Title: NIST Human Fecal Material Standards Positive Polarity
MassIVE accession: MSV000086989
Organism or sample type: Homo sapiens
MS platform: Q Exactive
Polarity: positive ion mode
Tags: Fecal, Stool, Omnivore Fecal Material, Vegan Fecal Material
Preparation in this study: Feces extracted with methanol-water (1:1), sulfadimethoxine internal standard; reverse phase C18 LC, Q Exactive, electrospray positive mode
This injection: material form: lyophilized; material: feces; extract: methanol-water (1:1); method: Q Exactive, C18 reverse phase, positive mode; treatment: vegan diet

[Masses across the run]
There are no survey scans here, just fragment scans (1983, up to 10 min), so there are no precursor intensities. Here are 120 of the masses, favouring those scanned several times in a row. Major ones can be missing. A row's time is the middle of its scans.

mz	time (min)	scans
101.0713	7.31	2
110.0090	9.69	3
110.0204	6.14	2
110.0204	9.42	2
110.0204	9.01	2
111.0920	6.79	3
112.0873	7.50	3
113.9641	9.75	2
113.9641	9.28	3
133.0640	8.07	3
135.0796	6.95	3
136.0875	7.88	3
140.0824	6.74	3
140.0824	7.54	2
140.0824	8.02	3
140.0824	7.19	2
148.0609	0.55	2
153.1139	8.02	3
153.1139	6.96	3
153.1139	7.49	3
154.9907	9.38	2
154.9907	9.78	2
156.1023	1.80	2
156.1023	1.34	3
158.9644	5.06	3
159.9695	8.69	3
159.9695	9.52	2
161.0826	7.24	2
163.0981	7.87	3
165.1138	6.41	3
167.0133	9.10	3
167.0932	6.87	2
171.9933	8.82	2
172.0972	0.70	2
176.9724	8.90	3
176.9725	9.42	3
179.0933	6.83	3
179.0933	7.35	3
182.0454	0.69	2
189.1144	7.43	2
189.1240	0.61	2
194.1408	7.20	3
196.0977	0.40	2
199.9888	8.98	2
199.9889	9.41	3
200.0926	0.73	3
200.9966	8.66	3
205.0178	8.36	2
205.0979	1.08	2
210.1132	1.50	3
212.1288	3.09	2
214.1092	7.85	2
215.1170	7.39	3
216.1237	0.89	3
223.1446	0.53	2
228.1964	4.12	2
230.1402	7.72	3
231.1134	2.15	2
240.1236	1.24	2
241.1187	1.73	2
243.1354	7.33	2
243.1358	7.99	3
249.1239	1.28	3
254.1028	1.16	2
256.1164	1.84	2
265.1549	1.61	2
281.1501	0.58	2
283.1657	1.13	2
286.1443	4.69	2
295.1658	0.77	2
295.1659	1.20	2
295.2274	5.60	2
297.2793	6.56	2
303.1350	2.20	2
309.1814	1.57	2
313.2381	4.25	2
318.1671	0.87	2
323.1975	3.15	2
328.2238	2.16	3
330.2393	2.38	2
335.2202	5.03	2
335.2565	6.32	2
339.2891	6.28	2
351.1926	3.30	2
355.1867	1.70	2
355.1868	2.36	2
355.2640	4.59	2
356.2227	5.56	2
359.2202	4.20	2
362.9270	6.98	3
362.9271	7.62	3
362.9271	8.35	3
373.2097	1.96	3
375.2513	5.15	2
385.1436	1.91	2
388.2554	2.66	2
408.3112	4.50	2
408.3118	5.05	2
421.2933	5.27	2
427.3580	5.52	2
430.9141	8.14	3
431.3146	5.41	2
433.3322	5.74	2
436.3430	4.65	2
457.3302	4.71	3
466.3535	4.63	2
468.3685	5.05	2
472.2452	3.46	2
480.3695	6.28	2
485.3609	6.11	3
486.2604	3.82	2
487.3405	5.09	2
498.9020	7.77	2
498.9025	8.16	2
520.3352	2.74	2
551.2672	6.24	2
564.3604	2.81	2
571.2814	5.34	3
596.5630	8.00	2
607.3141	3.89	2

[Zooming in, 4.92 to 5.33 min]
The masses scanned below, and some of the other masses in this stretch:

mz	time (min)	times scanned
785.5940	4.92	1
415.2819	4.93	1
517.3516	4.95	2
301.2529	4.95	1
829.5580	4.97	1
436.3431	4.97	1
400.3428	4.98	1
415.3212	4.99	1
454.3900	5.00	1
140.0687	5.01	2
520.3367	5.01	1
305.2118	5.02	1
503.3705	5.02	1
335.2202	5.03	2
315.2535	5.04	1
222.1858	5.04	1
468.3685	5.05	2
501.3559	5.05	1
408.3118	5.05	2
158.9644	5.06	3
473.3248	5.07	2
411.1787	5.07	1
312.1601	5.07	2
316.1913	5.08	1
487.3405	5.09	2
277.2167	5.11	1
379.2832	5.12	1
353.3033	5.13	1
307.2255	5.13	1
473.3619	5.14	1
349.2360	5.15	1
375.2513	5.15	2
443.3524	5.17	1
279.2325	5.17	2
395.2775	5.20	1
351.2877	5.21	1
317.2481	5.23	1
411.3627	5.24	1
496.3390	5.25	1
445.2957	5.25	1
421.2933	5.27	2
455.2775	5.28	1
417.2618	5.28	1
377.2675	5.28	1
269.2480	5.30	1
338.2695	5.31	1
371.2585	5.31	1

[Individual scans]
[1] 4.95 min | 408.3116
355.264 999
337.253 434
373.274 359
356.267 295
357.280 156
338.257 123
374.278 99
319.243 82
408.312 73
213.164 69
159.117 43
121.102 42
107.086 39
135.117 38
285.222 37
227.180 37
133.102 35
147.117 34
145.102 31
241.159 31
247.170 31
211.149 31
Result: The ion is C24H42NO4+.
Assigned peaks: 121.102 C9H13+ | 159.117 C12H15+ | 213.164 C16H21+ | 319.243 C24H31+ | 337.253 C24H33O+ | 355.264 C24H35O2+ loss of 2 H2O + NH3 | 373.274 C24H37O3+ loss of H2O + NH3 | 408.312 precursor

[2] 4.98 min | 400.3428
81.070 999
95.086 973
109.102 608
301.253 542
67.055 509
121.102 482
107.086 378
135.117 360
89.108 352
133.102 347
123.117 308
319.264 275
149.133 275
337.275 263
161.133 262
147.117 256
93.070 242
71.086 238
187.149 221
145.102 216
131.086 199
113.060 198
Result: The ion is C23H46NO4+.
Assigned peaks: 67.055 C5H7+ | 71.086 C5H11+ | 81.070 C6H9+ | 93.070 C7H9+ | 95.086 C7H11+ | 107.086 C8H11+ | 109.102 C8H13+ | 113.060 C6H9O2+ | 121.102 C9H13+ | 123.117 C9H15+ | 131.086 C10H11+ | 133.102 C10H13+ | 135.117 C10H15+ | 145.102 C11H13+ | 147.117 C11H15+ | 149.133 C11H17+ | 161.133 C12H17+ | 187.149 C14H19+ | 301.253 C21H33O+ | 319.264 C21H35O2+ | 337.275 C21H37O3+

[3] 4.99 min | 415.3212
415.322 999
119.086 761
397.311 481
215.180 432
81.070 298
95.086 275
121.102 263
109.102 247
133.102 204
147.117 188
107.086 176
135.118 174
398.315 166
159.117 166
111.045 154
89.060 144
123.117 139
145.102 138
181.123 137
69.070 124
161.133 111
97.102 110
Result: The ion is C27H43O3+.
Assigned peaks: 69.070 C5H9+ | 81.070 C6H9+ | 95.086 C7H11+ | 97.102 C7H13+ | 107.086 C8H11+ | 109.102 C8H13+ | 111.045 C6H7O2+ | 119.086 C9H11+ | 121.102 C9H13+ | 123.117 C9H15+ | 133.102 C10H13+ | 135.118 C10H15+ | 145.102 C11H13+ | 147.117 C11H15+ | 159.117 C12H15+ | 161.133 C12H17+ | 181.123 C11H17O2+ | 215.180 C16H23+ | 397.311 C27H41O2+ loss of H2O | 415.322 precursor

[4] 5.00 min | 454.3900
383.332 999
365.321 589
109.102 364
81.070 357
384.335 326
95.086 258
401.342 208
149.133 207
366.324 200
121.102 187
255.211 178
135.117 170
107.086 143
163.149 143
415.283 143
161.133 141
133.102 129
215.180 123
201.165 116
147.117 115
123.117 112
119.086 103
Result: Ion C27H52NO4+, likely [M+NH4]+ of C27H48O4; structure open.
Assigned peaks: 81.070 C6H9+ | 95.086 C7H11+ | 107.086 C8H11+ | 109.102 C8H13+ | 119.086 C9H11+ | 121.102 C9H13+ | 123.117 C9H15+ | 133.102 C10H13+ | 135.117 C10H15+ | 147.117 C11H15+ | 149.133 C11H17+ | 161.133 C12H17+ | 163.149 C12H19+ | 201.165 C15H21+ | 215.180 C16H23+ | 365.321 C27H41+ | 383.332 C27H43O+ | 401.342 C27H45O2+ loss of 2 H2O + NH3

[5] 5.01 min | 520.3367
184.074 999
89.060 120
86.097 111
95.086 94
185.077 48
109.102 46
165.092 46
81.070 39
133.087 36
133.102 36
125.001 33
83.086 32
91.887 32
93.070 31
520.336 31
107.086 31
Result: Fragments with one fitting formula: 95.086 C7H11+, 89.060 C4H9O2+, 86.097 C5H12N+.

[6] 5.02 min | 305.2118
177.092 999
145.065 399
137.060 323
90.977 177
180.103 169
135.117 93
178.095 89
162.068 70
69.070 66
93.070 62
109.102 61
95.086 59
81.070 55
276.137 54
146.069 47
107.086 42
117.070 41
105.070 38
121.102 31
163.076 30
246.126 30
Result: The ion is C19H29O3+.
Assigned peaks: 69.070 C5H9+ | 81.070 C6H9+ | 93.070 C7H9+ | 95.086 C7H11+ | 107.086 C8H11+ | 109.102 C8H13+ | 117.070 C9H9+ | 135.117 C10H15+ | 137.060 C8H9O2+ | 145.065 C10H9O+ | 177.092 C11H13O2+

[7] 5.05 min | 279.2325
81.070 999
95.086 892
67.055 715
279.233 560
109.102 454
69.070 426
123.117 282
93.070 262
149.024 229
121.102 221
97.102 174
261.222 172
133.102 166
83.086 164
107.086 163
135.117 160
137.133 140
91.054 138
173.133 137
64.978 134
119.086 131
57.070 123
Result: The ion is C18H31O2+.
Assigned peaks: 57.070 C4H9+ | 67.055 C5H7+ | 69.070 C5H9+ | 81.070 C6H9+ | 83.086 C6H11+ | 91.054 C7H7+ | 93.070 C7H9+ | 95.086 C7H11+ | 97.102 C7H13+ | 107.086 C8H11+ | 109.102 C8H13+ | 119.086 C9H11+ | 121.102 C9H13+ | 123.117 C9H15+ | 133.102 C10H13+ | 135.117 C10H15+ | 137.133 C10H17+ | 261.222 C18H29O+ loss of H2O | 279.233 precursor

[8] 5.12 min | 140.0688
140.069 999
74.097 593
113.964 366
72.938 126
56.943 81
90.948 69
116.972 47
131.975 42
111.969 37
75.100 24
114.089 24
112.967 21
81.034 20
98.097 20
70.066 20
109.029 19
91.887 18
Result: Likely inorganic or metal-containing ion. This scan alone may not settle the call.

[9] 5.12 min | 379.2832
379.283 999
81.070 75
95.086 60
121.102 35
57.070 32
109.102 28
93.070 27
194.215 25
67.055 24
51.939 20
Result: Ion formula probably C21H40NaO4+. This scan alone may not settle the call.
Assigned peaks: 57.070 C4H9+ | 67.055 C5H7+ | 81.070 C6H9+ | 93.070 C7H9+ | 95.086 C7H11+ | 109.102 C8H13+ | 121.102 C9H13+ | 379.283 precursor

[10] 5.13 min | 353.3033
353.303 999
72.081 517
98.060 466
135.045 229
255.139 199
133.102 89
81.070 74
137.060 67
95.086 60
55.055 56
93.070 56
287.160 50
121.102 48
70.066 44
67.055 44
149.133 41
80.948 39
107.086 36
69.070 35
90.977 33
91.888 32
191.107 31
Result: Fragments with one fitting formula: 149.133 C11H17+, 137.060 C8H9O2+, 133.102 C10H13+, 121.102 C9H13+, 107.086 C8H11+, 98.060 C5H8NO+, 95.086 C7H11+, 93.070 C7H9+, 81.070 C6H9+, 72.081 C4H10N+, 70.066 C4H8N+, 69.070 C5H9+, 67.055 C5H7+, 55.055 C4H7+.

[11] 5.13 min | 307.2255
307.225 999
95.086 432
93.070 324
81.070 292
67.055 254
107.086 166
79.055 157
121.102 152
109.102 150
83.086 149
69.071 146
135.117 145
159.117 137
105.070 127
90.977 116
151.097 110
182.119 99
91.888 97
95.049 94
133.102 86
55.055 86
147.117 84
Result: Fragments with one fitting formula: 159.117 C12H15+, 151.097 C6H15O4+, 147.117 C11H15+, 135.117 C10H15+, 133.102 C10H13+, 109.102 C8H13+, 107.086 C8H11+, 105.070 C8H9+, 95.086 C7H11+, 95.049 C6H7O+, 93.070 C7H9+, 83.086 C6H11+, 81.070 C6H9+, 79.055 C6H7+, 69.071 C5H9+, 67.055 C5H7+.

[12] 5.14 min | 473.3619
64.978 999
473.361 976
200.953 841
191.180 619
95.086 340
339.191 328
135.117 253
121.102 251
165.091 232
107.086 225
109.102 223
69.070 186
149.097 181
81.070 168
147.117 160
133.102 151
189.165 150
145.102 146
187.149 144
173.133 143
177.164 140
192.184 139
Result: Fragments with one fitting formula: 173.133 C13H17+, 165.091 C10H13O2+, 149.097 C10H13O+, 147.117 C11H15+, 145.102 C11H13+, 135.117 C10H15+, 133.102 C10H13+, 121.102 C9H13+, 109.102 C8H13+, 107.086 C8H11+, 95.086 C7H11+, 81.070 C6H9+, 69.070 C5H9+.

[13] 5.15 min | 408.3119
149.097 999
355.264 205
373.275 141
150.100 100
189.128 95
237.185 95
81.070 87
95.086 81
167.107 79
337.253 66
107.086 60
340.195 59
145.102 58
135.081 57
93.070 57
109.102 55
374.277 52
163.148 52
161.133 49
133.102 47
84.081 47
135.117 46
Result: Ion C24H42NO4+, likely [M+NH4]+ of C24H38O4; structure open.
Assigned peaks: 81.070 C6H9+ | 93.070 C7H9+ | 95.086 C7H11+ | 107.086 C8H11+ | 109.102 C8H13+ | 133.102 C10H13+ | 135.081 C9H11O+ | 135.117 C10H15+ | 145.102 C11H13+ | 149.097 C10H13O+ | 161.133 C12H17+ | 163.148 C12H19+ | 167.107 C10H15O2+ | 189.128 C13H17O+ | 237.185 C15H25O2+ | 337.253 C24H33O+ | 355.264 C24H35O2+ loss of 2 H2O + NH3 | 373.275 C24H37O3+ loss of H2O + NH3

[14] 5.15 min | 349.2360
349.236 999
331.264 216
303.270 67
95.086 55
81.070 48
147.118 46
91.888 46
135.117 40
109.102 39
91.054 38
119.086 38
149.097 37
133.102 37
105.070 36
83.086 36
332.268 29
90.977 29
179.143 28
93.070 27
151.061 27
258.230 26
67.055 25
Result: Ion C19H34NaO4+, likely [M+Na]+ of C19H34O4; structure open. Another ion of the same compound would help confirm this.
Assigned peaks: 67.055 C5H7+ | 81.070 C6H9+ | 83.086 C6H11+ | 91.054 C7H7+ | 93.070 C7H9+ | 95.086 C7H11+ | 105.070 C8H9+ | 109.102 C8H13+ | 119.086 C9H11+ | 133.102 C10H13+ | 135.117 C10H15+ | 147.118 C11H15+ | 149.097 C10H13O+ | 179.143 C12H19O+ | 349.236 precursor

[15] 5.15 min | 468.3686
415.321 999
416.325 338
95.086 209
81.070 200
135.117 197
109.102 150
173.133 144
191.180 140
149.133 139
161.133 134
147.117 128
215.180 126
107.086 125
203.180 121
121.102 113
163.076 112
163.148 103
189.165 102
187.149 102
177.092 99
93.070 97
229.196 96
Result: Ion C27H50NO5+, likely [M+NH4]+ of C27H46O5; structure open.
Assigned peaks: 81.070 C6H9+ | 93.070 C7H9+ | 95.086 C7H11+ | 107.086 C8H11+ | 109.102 C8H13+ | 121.102 C9H13+ | 135.117 C10H15+ | 147.117 C11H15+ | 149.133 C11H17+ | 161.133 C12H17+ | 163.076 C10H11O2+ | 163.148 C12H19+ | 173.133 C13H17+ | 177.092 C11H13O2+ | 187.149 C14H19+ | 189.165 C14H21+ | 191.180 C14H23+ | 203.180 C15H23+ | 215.180 C16H23+ | 229.196 C17H25+ | 415.321 C27H43O3+ loss of 2 H2O + NH3

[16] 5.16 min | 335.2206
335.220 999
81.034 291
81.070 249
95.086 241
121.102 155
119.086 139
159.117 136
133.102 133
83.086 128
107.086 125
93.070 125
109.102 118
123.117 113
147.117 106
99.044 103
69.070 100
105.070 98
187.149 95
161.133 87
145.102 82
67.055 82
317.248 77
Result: Ion formula probably C18H32NaO4+. Another ion of the same compound would help confirm this.
Assigned peaks: 67.055 C5H7+ | 69.070 C5H9+ | 81.034 C5H5O+ | 81.070 C6H9+ | 83.086 C6H11+ | 93.070 C7H9+ | 95.086 C7H11+ | 99.044 C5H7O2+ | 105.070 C8H9+ | 107.086 C8H11+ | 109.102 C8H13+ | 119.086 C9H11+ | 121.102 C9H13+ | 123.117 C9H15+ | 133.102 C10H13+ | 145.102 C11H13+ | 147.117 C11H15+ | 159.117 C12H15+ | 161.133 C12H17+ | 335.220 precursor

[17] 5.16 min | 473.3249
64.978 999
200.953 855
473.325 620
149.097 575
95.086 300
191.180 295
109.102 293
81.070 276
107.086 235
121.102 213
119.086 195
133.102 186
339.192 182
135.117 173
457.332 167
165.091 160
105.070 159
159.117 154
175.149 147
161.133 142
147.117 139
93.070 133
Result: Appears at about the same time as scan 15, and the two masses fit one molecule, C27H46O5, as [M+NH4]+ there and [M+Na]+ here. The ion is then C27H46NaO5+.
Assigned peaks: 81.070 C6H9+ | 93.070 C7H9+ | 95.086 C7H11+ | 105.070 C8H9+ | 107.086 C8H11+ | 109.102 C8H13+ | 119.086 C9H11+ | 121.102 C9H13+ | 133.102 C10H13+ | 135.117 C10H15+ | 147.117 C11H15+ | 149.097 C10H13O+ | 159.117 C12H15+ | 161.133 C12H17+ | 165.091 C10H13O2+ | 175.149 C13H19+ | 191.180 C14H23+ | 473.325 precursor

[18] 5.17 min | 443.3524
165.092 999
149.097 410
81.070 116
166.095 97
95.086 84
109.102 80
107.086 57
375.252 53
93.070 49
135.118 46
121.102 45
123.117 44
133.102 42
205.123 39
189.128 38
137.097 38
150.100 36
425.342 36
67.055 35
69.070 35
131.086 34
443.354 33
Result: The ion is C29H47O3+.
Assigned peaks: 81.070 C6H9+ | 93.070 C7H9+ | 95.086 C7H11+ | 107.086 C8H11+ | 109.102 C8H13+ | 121.102 C9H13+ | 123.117 C9H15+ | 133.102 C10H13+ | 135.118 C10H15+ | 149.097 C10H13O+ | 165.092 C10H13O2+ | 443.354 precursor

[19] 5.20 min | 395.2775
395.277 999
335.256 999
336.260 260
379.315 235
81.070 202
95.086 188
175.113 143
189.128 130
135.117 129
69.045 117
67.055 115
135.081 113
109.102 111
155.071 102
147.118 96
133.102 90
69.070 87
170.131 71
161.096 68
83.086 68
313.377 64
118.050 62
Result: Ion C21H40NaO5+, likely [M+Na]+ of C21H40O5; structure open.
Assigned peaks: 67.055 C5H7+ | 69.070 C5H9+ | 81.070 C6H9+ | 83.086 C6H11+ | 95.086 C7H11+ | 109.102 C8H13+ | 133.102 C10H13+ | 135.081 C9H11O+ | 135.117 C10H15+ | 147.118 C11H15+ | 155.071 C8H11O3+ | 161.096 C11H13O+ | 175.113 C12H15O+ | 189.128 C13H17O+ | 335.256 C19H36NaO3+ loss of C2H4O2 | 395.277 precursor

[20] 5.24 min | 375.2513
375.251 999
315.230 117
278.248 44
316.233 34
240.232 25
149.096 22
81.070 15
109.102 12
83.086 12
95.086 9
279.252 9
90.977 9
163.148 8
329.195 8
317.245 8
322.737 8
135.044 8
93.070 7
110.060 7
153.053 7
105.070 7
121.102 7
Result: Ion C21H36NaO4+, likely [M+Na]+ of C21H36O4; structure open.
Assigned peaks: 81.070 C6H9+ | 83.086 C6H11+ | 93.070 C7H9+ | 95.086 C7H11+ | 105.070 C8H9+ | 109.102 C8H13+ | 121.102 C9H13+ | 135.044 C8H7O2+ | 149.096 C10H13O+ | 153.053 C6H10NaO3+ | 163.148 C12H19+ | 315.230 C19H32NaO2+ loss of C2H4O2 | 317.245 C19H34NaO2+ loss of C2H2O2 | 375.251 precursor

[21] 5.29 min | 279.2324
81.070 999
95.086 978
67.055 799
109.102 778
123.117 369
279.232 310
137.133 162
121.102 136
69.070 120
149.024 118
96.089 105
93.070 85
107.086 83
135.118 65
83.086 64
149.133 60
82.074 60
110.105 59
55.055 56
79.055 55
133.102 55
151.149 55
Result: The ion is C18H31O2+.
Assigned peaks: 55.055 C4H7+ | 67.055 C5H7+ | 69.070 C5H9+ | 79.055 C6H7+ | 81.070 C6H9+ | 83.086 C6H11+ | 93.070 C7H9+ | 95.086 C7H11+ | 107.086 C8H11+ | 109.102 C8H13+ | 121.102 C9H13+ | 123.117 C9H15+ | 133.102 C10H13+ | 135.118 C10H15+ | 137.133 C10H17+ | 149.133 C11H17+ | 151.149 C11H19+ | 279.232 precursor

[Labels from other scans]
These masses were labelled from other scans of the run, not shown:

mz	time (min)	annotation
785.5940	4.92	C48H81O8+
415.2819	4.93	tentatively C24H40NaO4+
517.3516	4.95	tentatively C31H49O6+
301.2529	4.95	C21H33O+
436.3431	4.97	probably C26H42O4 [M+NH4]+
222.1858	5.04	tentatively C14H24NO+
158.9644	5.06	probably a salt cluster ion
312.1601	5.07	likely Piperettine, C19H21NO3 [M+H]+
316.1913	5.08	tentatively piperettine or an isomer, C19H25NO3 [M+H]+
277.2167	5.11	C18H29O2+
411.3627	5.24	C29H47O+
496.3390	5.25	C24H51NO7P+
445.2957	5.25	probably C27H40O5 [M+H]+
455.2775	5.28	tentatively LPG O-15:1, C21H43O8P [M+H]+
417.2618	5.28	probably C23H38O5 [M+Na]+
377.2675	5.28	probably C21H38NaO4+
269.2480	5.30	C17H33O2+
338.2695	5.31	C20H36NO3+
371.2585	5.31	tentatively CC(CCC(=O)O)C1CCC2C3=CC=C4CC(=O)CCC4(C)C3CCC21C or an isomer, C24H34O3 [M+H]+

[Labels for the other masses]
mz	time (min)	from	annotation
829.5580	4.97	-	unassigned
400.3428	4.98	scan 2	C23H46NO4+
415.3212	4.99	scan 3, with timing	probably [M+H-2H2O]+ of the molecule that gives 468.3685 (C27H46O5)
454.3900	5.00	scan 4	probably C27H48O4 [M+NH4]+
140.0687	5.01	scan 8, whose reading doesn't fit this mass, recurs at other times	unassigned (perhaps background, or a peak's tail)
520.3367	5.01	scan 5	unassigned
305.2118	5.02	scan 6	C19H29O3+
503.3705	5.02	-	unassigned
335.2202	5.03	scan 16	tentatively C18H32NaO4+
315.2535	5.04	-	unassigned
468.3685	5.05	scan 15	probably C27H46O5 [M+NH4]+
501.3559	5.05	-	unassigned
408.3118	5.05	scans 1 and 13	probably C24H38O4 [M+NH4]+
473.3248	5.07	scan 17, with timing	probably [M+Na]+ of the molecule that gives 468.3685 (C27H46O5)
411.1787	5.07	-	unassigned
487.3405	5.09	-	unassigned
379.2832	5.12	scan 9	tentatively C21H40NaO4+
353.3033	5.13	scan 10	unassigned
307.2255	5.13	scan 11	unassigned
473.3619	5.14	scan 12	unassigned
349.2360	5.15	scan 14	probably C19H34O4 [M+Na]+
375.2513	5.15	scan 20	probably C21H36O4 [M+Na]+
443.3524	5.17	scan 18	C29H47O3+
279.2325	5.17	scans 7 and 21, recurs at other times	C18H31O2+ (perhaps background, or a peak's tail)
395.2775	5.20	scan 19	probably C21H40O5 [M+Na]+
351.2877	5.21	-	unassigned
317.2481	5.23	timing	probably [M+H-2H2O]+ of the molecule that gives 375.2513 (C21H36O4)
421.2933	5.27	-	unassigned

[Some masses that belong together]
- At 5.05 min, 3 masses probably come from one molecule, C27H46O5: 468.3685 [M+NH4]+, 473.3248 [M+Na]+ and 415.3212 [M+H-2H2O]+.
- At 5.15 min, 2 masses probably come from one molecule, C21H36O4: 375.2513 [M+Na]+ and 317.2481 [M+H-2H2O]+.